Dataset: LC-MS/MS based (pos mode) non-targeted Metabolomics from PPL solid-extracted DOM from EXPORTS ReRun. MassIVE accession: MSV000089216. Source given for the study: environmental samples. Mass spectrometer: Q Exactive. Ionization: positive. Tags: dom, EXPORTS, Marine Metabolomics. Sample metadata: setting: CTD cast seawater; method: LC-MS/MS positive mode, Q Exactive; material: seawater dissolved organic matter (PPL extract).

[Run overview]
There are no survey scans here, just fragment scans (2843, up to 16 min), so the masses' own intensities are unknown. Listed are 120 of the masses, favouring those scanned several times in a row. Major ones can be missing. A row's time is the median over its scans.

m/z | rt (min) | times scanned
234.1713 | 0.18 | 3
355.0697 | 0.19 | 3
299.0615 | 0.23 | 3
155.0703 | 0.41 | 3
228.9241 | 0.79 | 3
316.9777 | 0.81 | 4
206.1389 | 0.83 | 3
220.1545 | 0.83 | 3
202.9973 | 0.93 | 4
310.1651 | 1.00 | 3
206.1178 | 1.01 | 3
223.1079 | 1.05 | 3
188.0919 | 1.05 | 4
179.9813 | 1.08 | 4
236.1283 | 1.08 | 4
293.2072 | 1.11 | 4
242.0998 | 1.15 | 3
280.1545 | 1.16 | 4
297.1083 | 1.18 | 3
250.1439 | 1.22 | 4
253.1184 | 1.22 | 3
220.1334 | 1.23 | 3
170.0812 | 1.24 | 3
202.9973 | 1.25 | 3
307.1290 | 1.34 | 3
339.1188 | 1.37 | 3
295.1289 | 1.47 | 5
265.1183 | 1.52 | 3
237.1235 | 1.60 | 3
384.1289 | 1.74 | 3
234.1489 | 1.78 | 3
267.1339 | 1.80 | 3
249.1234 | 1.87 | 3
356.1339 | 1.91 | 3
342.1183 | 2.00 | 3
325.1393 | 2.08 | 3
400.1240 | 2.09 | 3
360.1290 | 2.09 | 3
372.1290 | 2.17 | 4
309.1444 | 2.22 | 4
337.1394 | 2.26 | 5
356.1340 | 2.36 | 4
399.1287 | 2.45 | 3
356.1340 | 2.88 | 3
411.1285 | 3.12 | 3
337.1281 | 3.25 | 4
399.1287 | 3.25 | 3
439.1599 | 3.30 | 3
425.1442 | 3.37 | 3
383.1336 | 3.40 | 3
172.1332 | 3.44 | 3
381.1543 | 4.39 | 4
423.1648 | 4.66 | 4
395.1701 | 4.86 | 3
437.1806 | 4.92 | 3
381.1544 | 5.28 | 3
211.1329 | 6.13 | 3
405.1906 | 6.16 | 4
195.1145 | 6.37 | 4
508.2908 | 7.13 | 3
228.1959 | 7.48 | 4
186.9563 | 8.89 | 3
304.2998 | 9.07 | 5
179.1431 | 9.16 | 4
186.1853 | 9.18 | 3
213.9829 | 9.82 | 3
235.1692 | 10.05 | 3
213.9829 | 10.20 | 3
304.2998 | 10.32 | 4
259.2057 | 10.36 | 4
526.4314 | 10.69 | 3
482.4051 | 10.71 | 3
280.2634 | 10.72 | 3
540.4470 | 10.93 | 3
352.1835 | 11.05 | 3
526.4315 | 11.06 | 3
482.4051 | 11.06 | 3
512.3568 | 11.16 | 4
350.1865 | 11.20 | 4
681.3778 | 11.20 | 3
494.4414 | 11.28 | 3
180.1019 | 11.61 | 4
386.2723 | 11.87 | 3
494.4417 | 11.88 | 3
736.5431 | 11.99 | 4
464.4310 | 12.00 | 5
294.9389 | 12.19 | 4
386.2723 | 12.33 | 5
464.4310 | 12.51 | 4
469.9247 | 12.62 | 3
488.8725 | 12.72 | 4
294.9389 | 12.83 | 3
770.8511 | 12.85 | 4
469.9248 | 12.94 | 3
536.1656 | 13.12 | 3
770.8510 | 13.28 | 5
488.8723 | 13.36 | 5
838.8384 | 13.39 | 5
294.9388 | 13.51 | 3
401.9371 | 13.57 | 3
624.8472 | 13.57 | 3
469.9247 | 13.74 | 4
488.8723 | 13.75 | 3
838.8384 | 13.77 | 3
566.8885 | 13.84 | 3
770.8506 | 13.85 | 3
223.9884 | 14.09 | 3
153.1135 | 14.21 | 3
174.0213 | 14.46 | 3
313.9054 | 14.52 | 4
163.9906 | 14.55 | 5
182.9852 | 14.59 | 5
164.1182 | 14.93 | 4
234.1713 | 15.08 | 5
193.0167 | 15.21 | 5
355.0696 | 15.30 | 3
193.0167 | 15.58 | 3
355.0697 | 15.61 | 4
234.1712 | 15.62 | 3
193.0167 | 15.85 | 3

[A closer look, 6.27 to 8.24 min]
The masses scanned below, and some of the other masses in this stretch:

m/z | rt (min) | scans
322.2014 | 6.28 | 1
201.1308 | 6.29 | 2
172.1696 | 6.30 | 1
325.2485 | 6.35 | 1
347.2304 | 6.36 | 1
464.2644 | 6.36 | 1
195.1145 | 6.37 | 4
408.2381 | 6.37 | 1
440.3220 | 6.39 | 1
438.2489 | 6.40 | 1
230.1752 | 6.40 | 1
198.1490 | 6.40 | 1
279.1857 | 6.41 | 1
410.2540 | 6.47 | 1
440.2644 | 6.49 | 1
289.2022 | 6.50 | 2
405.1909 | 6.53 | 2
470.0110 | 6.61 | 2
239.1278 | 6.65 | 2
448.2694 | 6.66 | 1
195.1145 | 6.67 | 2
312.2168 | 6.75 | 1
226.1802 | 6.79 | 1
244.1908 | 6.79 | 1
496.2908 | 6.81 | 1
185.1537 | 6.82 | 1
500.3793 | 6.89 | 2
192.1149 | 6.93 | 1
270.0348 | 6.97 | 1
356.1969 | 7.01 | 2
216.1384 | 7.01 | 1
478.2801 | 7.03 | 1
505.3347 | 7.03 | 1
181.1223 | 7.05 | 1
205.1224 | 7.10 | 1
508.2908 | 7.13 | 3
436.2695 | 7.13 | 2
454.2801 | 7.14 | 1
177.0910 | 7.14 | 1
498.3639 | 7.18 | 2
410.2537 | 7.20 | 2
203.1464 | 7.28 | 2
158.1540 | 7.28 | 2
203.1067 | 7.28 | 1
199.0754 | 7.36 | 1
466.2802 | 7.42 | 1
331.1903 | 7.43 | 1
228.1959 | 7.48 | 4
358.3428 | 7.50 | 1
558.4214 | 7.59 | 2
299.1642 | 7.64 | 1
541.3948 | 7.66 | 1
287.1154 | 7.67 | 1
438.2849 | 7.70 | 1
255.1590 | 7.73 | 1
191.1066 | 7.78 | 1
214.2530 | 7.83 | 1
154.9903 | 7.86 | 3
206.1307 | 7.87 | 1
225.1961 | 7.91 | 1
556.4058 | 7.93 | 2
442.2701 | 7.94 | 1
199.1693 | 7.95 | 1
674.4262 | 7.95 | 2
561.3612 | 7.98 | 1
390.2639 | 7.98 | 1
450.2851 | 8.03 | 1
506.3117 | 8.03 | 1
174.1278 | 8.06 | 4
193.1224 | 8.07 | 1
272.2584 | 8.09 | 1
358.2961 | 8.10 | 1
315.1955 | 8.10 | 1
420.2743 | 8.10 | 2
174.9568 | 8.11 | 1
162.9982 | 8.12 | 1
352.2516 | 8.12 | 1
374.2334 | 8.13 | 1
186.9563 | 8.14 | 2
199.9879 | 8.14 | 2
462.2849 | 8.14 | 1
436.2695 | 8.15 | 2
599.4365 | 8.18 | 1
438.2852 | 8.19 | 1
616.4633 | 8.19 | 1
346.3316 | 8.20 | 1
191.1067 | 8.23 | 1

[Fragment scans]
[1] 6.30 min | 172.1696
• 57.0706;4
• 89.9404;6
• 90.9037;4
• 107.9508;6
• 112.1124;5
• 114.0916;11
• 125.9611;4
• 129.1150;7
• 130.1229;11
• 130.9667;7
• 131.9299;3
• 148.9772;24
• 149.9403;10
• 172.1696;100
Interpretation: Ion formula C10H22NO+; adduct and structure open.

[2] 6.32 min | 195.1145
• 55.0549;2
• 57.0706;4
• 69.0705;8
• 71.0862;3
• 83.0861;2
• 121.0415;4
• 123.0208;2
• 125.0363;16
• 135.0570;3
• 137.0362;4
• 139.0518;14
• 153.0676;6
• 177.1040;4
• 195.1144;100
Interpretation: [M+H]+ of C8H19O3P; a weak lead is Octylphosphonic acid, CCCCCCCCP(=O)(O)O or something close to it. Likely class: Organic phosphonic acids and derivatives.
Fragment ions:
- 55.0549 C4H7+
- 57.0706 C4H9+ loss of C4H11O3P
- 69.0705 C5H9+
- 71.0862 C5H11+ loss of C3H9O3P
- 83.0861 C6H11+
- 123.0208 C3H8O3P+ loss of C5H12
- 125.0363 C3H10O3P+ loss of C5H10
- 137.0362 C4H10O3P+ loss of C4H10
- 139.0518 C4H12O3P+ loss of C4H8
- 153.0676 C5H14O3P+ loss of C3H6
- 195.1144 C8H20O3P+ precursor
Ranked candidates for C8H19O3P [M+H]+:
- Octylphosphonic acid, CCCCCCCCP(=O)(O)O 0.41
- other 0.59

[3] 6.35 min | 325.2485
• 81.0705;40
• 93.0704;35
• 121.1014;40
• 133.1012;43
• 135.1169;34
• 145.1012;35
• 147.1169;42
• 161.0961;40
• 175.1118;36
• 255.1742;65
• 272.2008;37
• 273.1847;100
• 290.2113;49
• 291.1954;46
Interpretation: Ion formula C18H33N2O3+; adduct and structure open. A better scan would help confirm this.
Fragment ions:
- 81.0705 C6H9+
- 93.0704 C7H9+
- 121.1014 C9H13+
- 133.1012 C10H13+ loss of C8H20N2O3
- 135.1169 C10H15+ loss of C8H18N2O3
- 145.1012 C11H13+
- 147.1169 C11H15+ loss of C7H18N2O3
- 161.0961 C11H13O+
- 175.1118 C12H15O+
- 272.2008 C18H26NO+ loss of 2 H2O + NH3
- 290.2113 C18H28NO2+ loss of H2O + NH3

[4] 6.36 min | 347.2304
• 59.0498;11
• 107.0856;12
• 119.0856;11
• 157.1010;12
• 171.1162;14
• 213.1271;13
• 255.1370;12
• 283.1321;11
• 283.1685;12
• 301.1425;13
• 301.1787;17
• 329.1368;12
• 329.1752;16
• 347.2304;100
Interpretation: Ion formula probably C18H32N2NaO3+. This ion alone may not settle the call.
Fragment ions:
- 59.0498 C3H7O+
- 107.0856 C8H11+
- 119.0856 C9H11+
- 157.1010 C12H13+
- 213.1271 C15H17O+
- 301.1787 C17H26NaO3+ loss of CH6N2
- 347.2304 C18H32N2NaO3+ precursor

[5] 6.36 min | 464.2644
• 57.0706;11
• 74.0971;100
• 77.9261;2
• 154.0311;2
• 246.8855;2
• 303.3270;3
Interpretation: Fragments with one fitting formula: 74.0971 C4H12N+. Formula candidates: C25H38NO7+, score 0.38.

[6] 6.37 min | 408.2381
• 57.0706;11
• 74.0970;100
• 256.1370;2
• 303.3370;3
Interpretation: Ion formula probably C22H34NO6+.
Fragment ions:
- 57.0706 C4H9+
- 74.0970 C4H12N+

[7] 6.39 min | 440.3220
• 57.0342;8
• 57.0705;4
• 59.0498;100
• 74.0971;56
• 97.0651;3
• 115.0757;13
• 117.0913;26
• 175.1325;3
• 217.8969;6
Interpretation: Ion formula probably C21H46NO8+.
Fragment ions:
- 57.0342 C3H5O+
- 57.0705 C4H9+
- 59.0498 C3H7O+
- 115.0757 C6H11O2+
- 117.0913 C6H13O2+

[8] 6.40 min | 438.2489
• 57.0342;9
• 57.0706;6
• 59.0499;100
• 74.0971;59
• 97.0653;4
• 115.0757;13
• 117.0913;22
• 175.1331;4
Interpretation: Fragments with one fitting formula: 117.0913 C6H13O2+, 115.0757 C6H11O2+, 74.0971 C4H12N+.

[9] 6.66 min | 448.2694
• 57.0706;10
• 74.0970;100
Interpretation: Fragments with one fitting formula: 74.0970 C4H12N+. Formula candidates: C25H38NO6+, score 0.43.

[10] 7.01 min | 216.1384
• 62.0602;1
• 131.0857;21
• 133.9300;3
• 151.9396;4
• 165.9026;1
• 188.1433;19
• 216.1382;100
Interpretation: Ion formula C14H18NO+; adduct and structure open.
Fragment ions:
- 62.0602 C2H8NO+ loss of C12H10
- 131.0857 C10H11+ loss of C4H7NO
- 188.1433 C13H18N+ loss of CO
- 216.1382 C14H18NO+ precursor

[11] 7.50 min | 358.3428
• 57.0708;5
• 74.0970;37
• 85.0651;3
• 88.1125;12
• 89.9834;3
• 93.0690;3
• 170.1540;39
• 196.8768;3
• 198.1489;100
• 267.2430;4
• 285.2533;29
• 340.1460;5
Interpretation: Fragments with one fitting formula: 170.1540 C10H20NO+, 88.1125 C5H14N+, 74.0970 C4H12N+. Formula candidates: C20H44N3O2+, score 0.28.

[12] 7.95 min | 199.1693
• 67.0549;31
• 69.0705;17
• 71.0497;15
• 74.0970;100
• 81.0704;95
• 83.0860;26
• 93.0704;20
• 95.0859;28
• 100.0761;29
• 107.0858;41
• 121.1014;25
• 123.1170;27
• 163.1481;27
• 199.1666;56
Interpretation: Neutral losses: 2 H2O to 163.1481. Fragments with one fitting formula: 123.1170 C9H15+, 95.0859 C7H11+, 83.0860 C6H11+, 81.0704 C6H9+, 71.0497 C4H7O+, 69.0705 C5H9+, 67.0549 C5H7+.

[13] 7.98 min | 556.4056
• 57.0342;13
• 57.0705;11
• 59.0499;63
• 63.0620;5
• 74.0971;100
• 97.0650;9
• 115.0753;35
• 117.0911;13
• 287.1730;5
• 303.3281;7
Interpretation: Fragments with one fitting formula: 117.0911 C6H13O2+, 115.0753 C6H11O2+, 97.0650 C6H9O+, 74.0971 C4H12N+, 57.0705 C4H9+.

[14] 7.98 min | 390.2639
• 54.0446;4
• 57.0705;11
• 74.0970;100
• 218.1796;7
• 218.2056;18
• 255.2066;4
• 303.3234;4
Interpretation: Ion formula probably C23H36NO4+. This ion alone may not settle the call.
Fragment ions:
- 57.0705 C4H9+
- 74.0970 C4H12N+

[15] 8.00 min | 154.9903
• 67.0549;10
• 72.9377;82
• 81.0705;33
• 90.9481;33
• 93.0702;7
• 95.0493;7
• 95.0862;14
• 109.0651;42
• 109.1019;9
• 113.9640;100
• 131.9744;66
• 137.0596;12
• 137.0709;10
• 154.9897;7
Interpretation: Probably not a sample metabolite as such: iron adduct ion, FeC4H7N2O+.

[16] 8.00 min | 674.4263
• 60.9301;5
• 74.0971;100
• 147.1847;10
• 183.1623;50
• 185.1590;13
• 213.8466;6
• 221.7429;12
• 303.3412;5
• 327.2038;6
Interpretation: Fragments with one fitting formula: 74.0971 C4H12N+. Formula candidates: C38H60NO9+, score 0.34.

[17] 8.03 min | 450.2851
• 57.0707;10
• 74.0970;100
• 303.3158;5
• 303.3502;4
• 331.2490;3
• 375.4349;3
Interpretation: Formula candidates: C25H40NO6+, score 0.51. If C25H40NO6+: fragments: 74.0970 C4H12N+, 57.0707 C4H9+.

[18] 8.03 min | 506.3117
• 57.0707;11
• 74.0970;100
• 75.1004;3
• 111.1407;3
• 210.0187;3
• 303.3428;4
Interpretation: Fragments with one fitting formula: 74.0970 C4H12N+. Formula candidates: C28H44NO7+, score 0.43.

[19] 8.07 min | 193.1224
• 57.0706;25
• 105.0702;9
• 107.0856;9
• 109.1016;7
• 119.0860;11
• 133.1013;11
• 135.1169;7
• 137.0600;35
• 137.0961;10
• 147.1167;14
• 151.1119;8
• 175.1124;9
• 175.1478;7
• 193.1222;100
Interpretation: Ion C12H17O2+, likely [M+H]+ of C12H16O2; structure open.
Fragment ions:
- 57.0706 C4H9+ loss of C8H8O2
- 105.0702 C8H9+ loss of C4H8O2
- 107.0856 C8H11+ loss of C4H6O2
- 109.1016 C8H13+ loss of C4H4O2
- 119.0860 C9H11+ loss of C3H6O2
- 133.1013 C10H13+ loss of C2H4O2
- 135.1169 C10H15+ loss of C2H2O2
- 137.0600 C8H9O2+ loss of C4H8
- 137.0961 C9H13O+ loss of C3H4O
- 147.1167 C11H15+ loss of CH2O2
- 151.1119 C10H15O+ loss of C2H2O
- 175.1124 C12H15O+ loss of H2O
- 193.1222 C12H17O2+ precursor

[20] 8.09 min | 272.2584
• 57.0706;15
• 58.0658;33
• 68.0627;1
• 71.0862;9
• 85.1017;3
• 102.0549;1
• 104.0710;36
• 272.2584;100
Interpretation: [M+H]+ of C16H33NO2; probably 2-(Dodecyldimethylammonio)acetate, CCCCCCCCCCCC[N+](C)(C)CC(=O)[O-] or a near isomer. Likely class: Carboxylic acids and derivatives.
Fragment ions:
- 57.0706 C4H9+
- 58.0658 C3H8N+
- 71.0862 C5H11+
- 85.1017 C6H13+ loss of C10H21NO2
- 104.0710 C4H10NO2+ loss of C12H24
- 272.2584 C16H34NO2+ precursor

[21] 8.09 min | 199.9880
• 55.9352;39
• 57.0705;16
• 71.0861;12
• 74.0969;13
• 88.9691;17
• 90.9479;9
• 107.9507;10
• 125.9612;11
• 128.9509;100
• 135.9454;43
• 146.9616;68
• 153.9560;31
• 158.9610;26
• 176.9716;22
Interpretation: Reads as inorganic or metal-containing ion.

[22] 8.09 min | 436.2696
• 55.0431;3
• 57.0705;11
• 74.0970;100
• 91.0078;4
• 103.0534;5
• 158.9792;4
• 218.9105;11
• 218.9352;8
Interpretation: Ion formula probably C24H38NO6+. This ion alone may not settle the call.
Fragment ions:
- 57.0705 C4H9+
- 74.0970 C4H12N+

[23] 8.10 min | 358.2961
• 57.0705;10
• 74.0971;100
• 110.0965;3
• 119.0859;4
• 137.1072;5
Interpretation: Ion formula probably C20H40NO4+.
Fragment ions:
- 57.0705 C4H9+
- 74.0971 C4H12N+

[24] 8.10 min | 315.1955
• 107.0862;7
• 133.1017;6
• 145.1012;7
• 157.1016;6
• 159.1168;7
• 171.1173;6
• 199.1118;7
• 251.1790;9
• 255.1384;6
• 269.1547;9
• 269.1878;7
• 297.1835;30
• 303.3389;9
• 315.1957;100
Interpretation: Ion formula C20H27O3+; adduct and structure open.
Fragment ions:
- 107.0862 C8H11+
- 133.1017 C10H13+ loss of C10H14O3
- 145.1012 C11H13+ loss of C9H14O3
- 157.1016 C12H13+ loss of C8H14O3
- 159.1168 C12H15+ loss of C8H12O3
- 171.1173 C13H15+ loss of C7H12O3
- 199.1118 C14H15O+ loss of C6H12O2
- 255.1384 C17H19O2+ loss of C3H8O
- 269.1547 C18H21O2+ loss of C2H6O
- 315.1957 C20H27O3+ precursor

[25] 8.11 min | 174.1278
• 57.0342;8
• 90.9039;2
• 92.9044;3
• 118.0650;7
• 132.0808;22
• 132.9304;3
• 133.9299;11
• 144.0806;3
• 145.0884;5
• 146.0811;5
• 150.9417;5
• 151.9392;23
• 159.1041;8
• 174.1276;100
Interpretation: Ion formula C12H16N+; adduct and structure open.

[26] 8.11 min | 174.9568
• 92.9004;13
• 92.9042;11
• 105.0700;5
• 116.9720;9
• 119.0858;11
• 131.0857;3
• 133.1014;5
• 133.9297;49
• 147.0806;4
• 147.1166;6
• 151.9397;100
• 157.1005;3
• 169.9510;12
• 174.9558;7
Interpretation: Reads as inorganic or metal-containing ion.

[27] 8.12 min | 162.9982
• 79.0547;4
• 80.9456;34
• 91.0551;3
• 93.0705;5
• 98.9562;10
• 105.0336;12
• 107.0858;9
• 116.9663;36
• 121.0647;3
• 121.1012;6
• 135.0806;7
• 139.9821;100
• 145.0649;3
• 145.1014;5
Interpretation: Reads as inorganic or metal-containing ion. A better scan would help confirm this.

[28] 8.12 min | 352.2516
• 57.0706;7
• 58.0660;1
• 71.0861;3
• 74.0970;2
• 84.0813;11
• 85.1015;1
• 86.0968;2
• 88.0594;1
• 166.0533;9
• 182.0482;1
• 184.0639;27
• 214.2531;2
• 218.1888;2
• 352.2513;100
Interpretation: Ion formula C17H38NO4S+; adduct and structure open.
Fragment ions:
- 57.0706 C4H9+
- 58.0660 C3H8N+
- 71.0861 C5H11+
- 74.0970 C4H12N+
- 84.0813 C5H10N+
- 86.0968 C5H12N+
- 166.0533 C5H12NO3S+ loss of C12H26O
- 182.0482 C5H12NO4S+ loss of C12H26
- 184.0639 C5H14NO4S+ loss of C12H24
- 214.2531 C14H32N+ loss of C3H6O4S
- 352.2513 C17H38NO4S+ precursor

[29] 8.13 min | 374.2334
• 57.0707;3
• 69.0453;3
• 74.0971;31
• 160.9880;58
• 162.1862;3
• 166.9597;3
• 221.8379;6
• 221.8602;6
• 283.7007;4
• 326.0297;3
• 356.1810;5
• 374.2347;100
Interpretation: Ion formula C17H37NNaO4S+; adduct and structure open. This ion alone may not settle the call.
Fragment ions:
- 57.0707 C4H9+
- 74.0971 C4H12N+
- 160.9880 C3H6NaO4S+
- 374.2347 C17H37NNaO4S+ precursor

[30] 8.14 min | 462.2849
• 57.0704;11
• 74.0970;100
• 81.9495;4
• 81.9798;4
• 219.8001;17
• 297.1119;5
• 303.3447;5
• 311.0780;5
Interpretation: Ion formula probably C26H40NO6+. A better scan would help confirm this.
Fragment ions:
- 57.0704 C4H9+

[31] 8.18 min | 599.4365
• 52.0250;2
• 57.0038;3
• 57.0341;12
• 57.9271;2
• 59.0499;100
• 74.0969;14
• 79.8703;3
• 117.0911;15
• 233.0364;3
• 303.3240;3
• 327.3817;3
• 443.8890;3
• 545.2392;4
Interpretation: Ion formula probably C30H63O11+. This ion alone may not settle the call.
Fragment ions:
- 57.0341 C3H5O+
- 59.0499 C3H7O+
- 117.0911 C6H13O2+

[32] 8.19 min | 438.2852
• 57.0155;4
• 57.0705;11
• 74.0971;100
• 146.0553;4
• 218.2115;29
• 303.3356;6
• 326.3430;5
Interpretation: Ion formula probably C24H40NO6+. A better scan would help confirm this.
Fragment ions:
- 57.0705 C4H9+
- 74.0971 C4H12N+
- 218.2115 C12H28NO2+

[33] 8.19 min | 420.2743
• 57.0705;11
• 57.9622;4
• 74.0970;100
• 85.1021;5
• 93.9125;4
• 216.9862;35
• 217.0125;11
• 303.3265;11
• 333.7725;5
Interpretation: Ion formula probably C24H38NO5+. A better scan would help confirm this.
Fragment ions:
- 57.0705 C4H9+
- 74.0970 C4H12N+
- 85.1021 C6H13+
Ranked candidates for C24H37NO5 [M+H]+:
- CCOC(Cc1ccc(OC(C)C(=O)N(CC(C)C)C2CCCCC2)cc1)C(=O)O 0.10
- other 0.90

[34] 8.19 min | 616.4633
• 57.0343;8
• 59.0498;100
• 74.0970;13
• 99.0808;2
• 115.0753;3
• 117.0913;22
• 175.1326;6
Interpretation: [M+NH4]+ of C30H62O11, probably PPG (10), CC(O)COC(C)COC(C)COC(C)COC(C)COC(C)COC(C)COC(C)COC(C)COC(C)CO. Likely class: Organooxygen compounds.
Fragment ions:
- 57.0343 C3H5O+
- 59.0498 C3H7O+
- 117.0913 C6H13O2+
- 175.1326 C9H19O3+
Ranked candidates for C30H62O11 [M+NH4]+:
- PPG (10), CC(O)COC(C)COC(C)COC(C)COC(C)COC(C)COC(C)COC(C)COC(C)COC(C)CO 0.81
- CC(O)COC(C)COC(C)COC(C)COC(C)COCC(C)OCC(C)OCC(C)OCC(C)OCC(C)O 0.06
- other 0.13

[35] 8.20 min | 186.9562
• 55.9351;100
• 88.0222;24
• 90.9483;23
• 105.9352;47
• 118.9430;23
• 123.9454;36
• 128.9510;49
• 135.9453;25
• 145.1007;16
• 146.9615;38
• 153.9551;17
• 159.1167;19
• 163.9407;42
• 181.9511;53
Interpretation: Reads as inorganic or metal-containing ion.

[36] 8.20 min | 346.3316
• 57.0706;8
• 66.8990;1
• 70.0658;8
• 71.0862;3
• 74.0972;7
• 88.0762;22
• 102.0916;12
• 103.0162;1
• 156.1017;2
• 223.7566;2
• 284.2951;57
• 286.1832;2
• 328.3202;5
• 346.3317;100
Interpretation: [M+H]+ of C20H43NO3; a weak lead is 2-[2-(2-hydroxyethoxy)ethyl-tetradecylamino]ethanol, CCCCCCCCCCCCCCN(CCO)CCOCCO or something close to it.
Fragment ions:
- 57.0706 C4H9+
- 70.0658 C4H8N+
- 71.0862 C5H11+
- 74.0972 C4H12N+
- 88.0762 C4H10NO+
- 102.0916 C5H12NO+
- 284.2951 C18H38NO+ loss of C2H6O2
- 346.3317 C20H44NO3+ precursor

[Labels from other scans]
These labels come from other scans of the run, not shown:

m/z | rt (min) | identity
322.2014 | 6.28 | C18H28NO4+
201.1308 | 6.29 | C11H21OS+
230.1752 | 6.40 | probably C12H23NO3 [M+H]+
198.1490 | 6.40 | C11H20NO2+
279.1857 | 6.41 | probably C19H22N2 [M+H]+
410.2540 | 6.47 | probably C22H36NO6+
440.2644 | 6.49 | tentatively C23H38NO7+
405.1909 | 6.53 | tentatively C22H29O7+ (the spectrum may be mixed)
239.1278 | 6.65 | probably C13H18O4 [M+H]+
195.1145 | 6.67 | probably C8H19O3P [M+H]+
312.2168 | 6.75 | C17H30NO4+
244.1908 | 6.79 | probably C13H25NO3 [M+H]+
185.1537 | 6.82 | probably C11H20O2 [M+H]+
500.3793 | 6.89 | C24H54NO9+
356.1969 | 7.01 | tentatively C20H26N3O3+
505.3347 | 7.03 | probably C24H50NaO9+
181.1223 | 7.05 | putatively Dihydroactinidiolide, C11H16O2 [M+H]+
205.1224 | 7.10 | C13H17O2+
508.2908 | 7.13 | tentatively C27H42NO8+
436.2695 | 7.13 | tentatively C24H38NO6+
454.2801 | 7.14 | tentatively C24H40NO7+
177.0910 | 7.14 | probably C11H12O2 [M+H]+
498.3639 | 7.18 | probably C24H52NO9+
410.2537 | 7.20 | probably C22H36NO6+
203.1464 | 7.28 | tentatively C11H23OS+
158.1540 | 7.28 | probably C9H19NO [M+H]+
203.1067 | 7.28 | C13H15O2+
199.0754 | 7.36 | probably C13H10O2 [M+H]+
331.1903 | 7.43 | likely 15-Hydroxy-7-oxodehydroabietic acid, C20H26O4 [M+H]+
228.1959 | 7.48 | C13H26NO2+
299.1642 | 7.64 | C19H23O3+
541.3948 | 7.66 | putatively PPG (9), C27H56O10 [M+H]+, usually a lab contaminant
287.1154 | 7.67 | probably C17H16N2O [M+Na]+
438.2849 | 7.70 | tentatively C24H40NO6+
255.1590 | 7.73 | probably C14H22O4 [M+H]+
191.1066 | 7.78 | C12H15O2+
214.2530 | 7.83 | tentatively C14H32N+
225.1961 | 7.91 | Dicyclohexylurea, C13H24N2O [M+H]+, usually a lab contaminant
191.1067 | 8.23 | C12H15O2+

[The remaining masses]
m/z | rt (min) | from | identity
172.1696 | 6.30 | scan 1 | probably C10H22NO+
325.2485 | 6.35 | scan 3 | probably C18H33N2O3+
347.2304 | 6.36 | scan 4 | tentatively C18H32N2NaO3+
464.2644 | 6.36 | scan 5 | not assigned
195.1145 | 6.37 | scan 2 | tentatively Octylphosphonic acid or an isomer, C8H19O3P [M+H]+, usually a lab contaminant
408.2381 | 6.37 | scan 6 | tentatively C22H34NO6+
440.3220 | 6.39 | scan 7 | tentatively C21H46NO8+
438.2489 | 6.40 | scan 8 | not assigned
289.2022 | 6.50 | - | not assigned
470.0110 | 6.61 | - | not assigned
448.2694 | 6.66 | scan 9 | not assigned
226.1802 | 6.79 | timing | probably [M+H-H2O]+ of the molecule that gives 244.1908 (C13H25NO3)
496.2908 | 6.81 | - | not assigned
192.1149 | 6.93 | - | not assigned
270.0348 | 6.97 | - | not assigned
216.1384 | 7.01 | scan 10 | C14H18NO+
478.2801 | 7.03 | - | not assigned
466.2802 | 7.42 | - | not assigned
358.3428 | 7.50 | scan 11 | not assigned
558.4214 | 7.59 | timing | probably [M+NH4]+ of the molecule that gives 541.3948 (putatively PPG (9)), usually a lab contaminant
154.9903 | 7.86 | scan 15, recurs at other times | probably an iron adduct ion (perhaps background, or a peak's tail)
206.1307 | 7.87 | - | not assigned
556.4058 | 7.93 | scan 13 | not assigned
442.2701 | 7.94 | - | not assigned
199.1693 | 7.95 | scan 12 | not assigned
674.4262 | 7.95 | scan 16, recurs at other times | not assigned (perhaps background, or a peak's tail)
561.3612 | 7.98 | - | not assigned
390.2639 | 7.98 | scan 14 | tentatively C23H36NO4+
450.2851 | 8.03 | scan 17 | not assigned
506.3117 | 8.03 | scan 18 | not assigned
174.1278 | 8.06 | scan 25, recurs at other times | probably C12H16N+ (perhaps background, or a peak's tail)
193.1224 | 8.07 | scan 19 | probably C12H16O2 [M+H]+
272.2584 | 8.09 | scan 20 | likely 2-(Dodecyldimethylammonio)acetate or an isomer, C16H33NO2 [M+H]+, usually a lab contaminant
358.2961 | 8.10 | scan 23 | tentatively C20H40NO4+
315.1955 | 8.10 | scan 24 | C20H27O3+
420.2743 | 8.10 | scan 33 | tentatively C24H38NO5+
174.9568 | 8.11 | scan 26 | probably an inorganic or metal-containing ion
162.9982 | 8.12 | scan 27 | probably an inorganic or metal-containing ion
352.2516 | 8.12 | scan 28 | C17H38NO4S+
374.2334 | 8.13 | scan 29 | probably C17H37NNaO4S+
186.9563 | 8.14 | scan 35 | probably an inorganic or metal-containing ion
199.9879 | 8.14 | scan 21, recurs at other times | probably an inorganic or metal-containing ion (perhaps background, or a peak's tail)
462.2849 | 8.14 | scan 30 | tentatively C26H40NO6+
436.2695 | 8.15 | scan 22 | tentatively C24H38NO6+
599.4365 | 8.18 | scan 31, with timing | probably [M+H]+ of the molecule that gives 616.4633 (likely PPG (10)), usually a lab contaminant
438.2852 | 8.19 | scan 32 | tentatively C24H40NO6+
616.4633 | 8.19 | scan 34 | likely PPG (10), C30H62O11 [M+NH4]+, usually a lab contaminant
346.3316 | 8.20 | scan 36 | tentatively 2-[2-(2-hydroxyethoxy)ethyl-tetradecylamino]ethanol or an isomer, C20H43NO3 [M+H]+, usually a lab contaminant

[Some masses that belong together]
- At 6.79 min, 2 masses probably come from one molecule, C13H25NO3: 244.1908 [M+H]+ and 226.1802 [M+H-H2O]+.
- At 7.66 min, 2 masses probably come from one molecule, putatively PPG (9) (C27H56O10), usually a lab contaminant: 541.3948 [M+H]+ and 558.4214 [M+NH4]+.
- At 8.19 min, 2 masses probably come from one molecule, likely PPG (10) (C30H62O11), usually a lab contaminant: 616.4633 [M+NH4]+ and 599.4365 [M+H]+.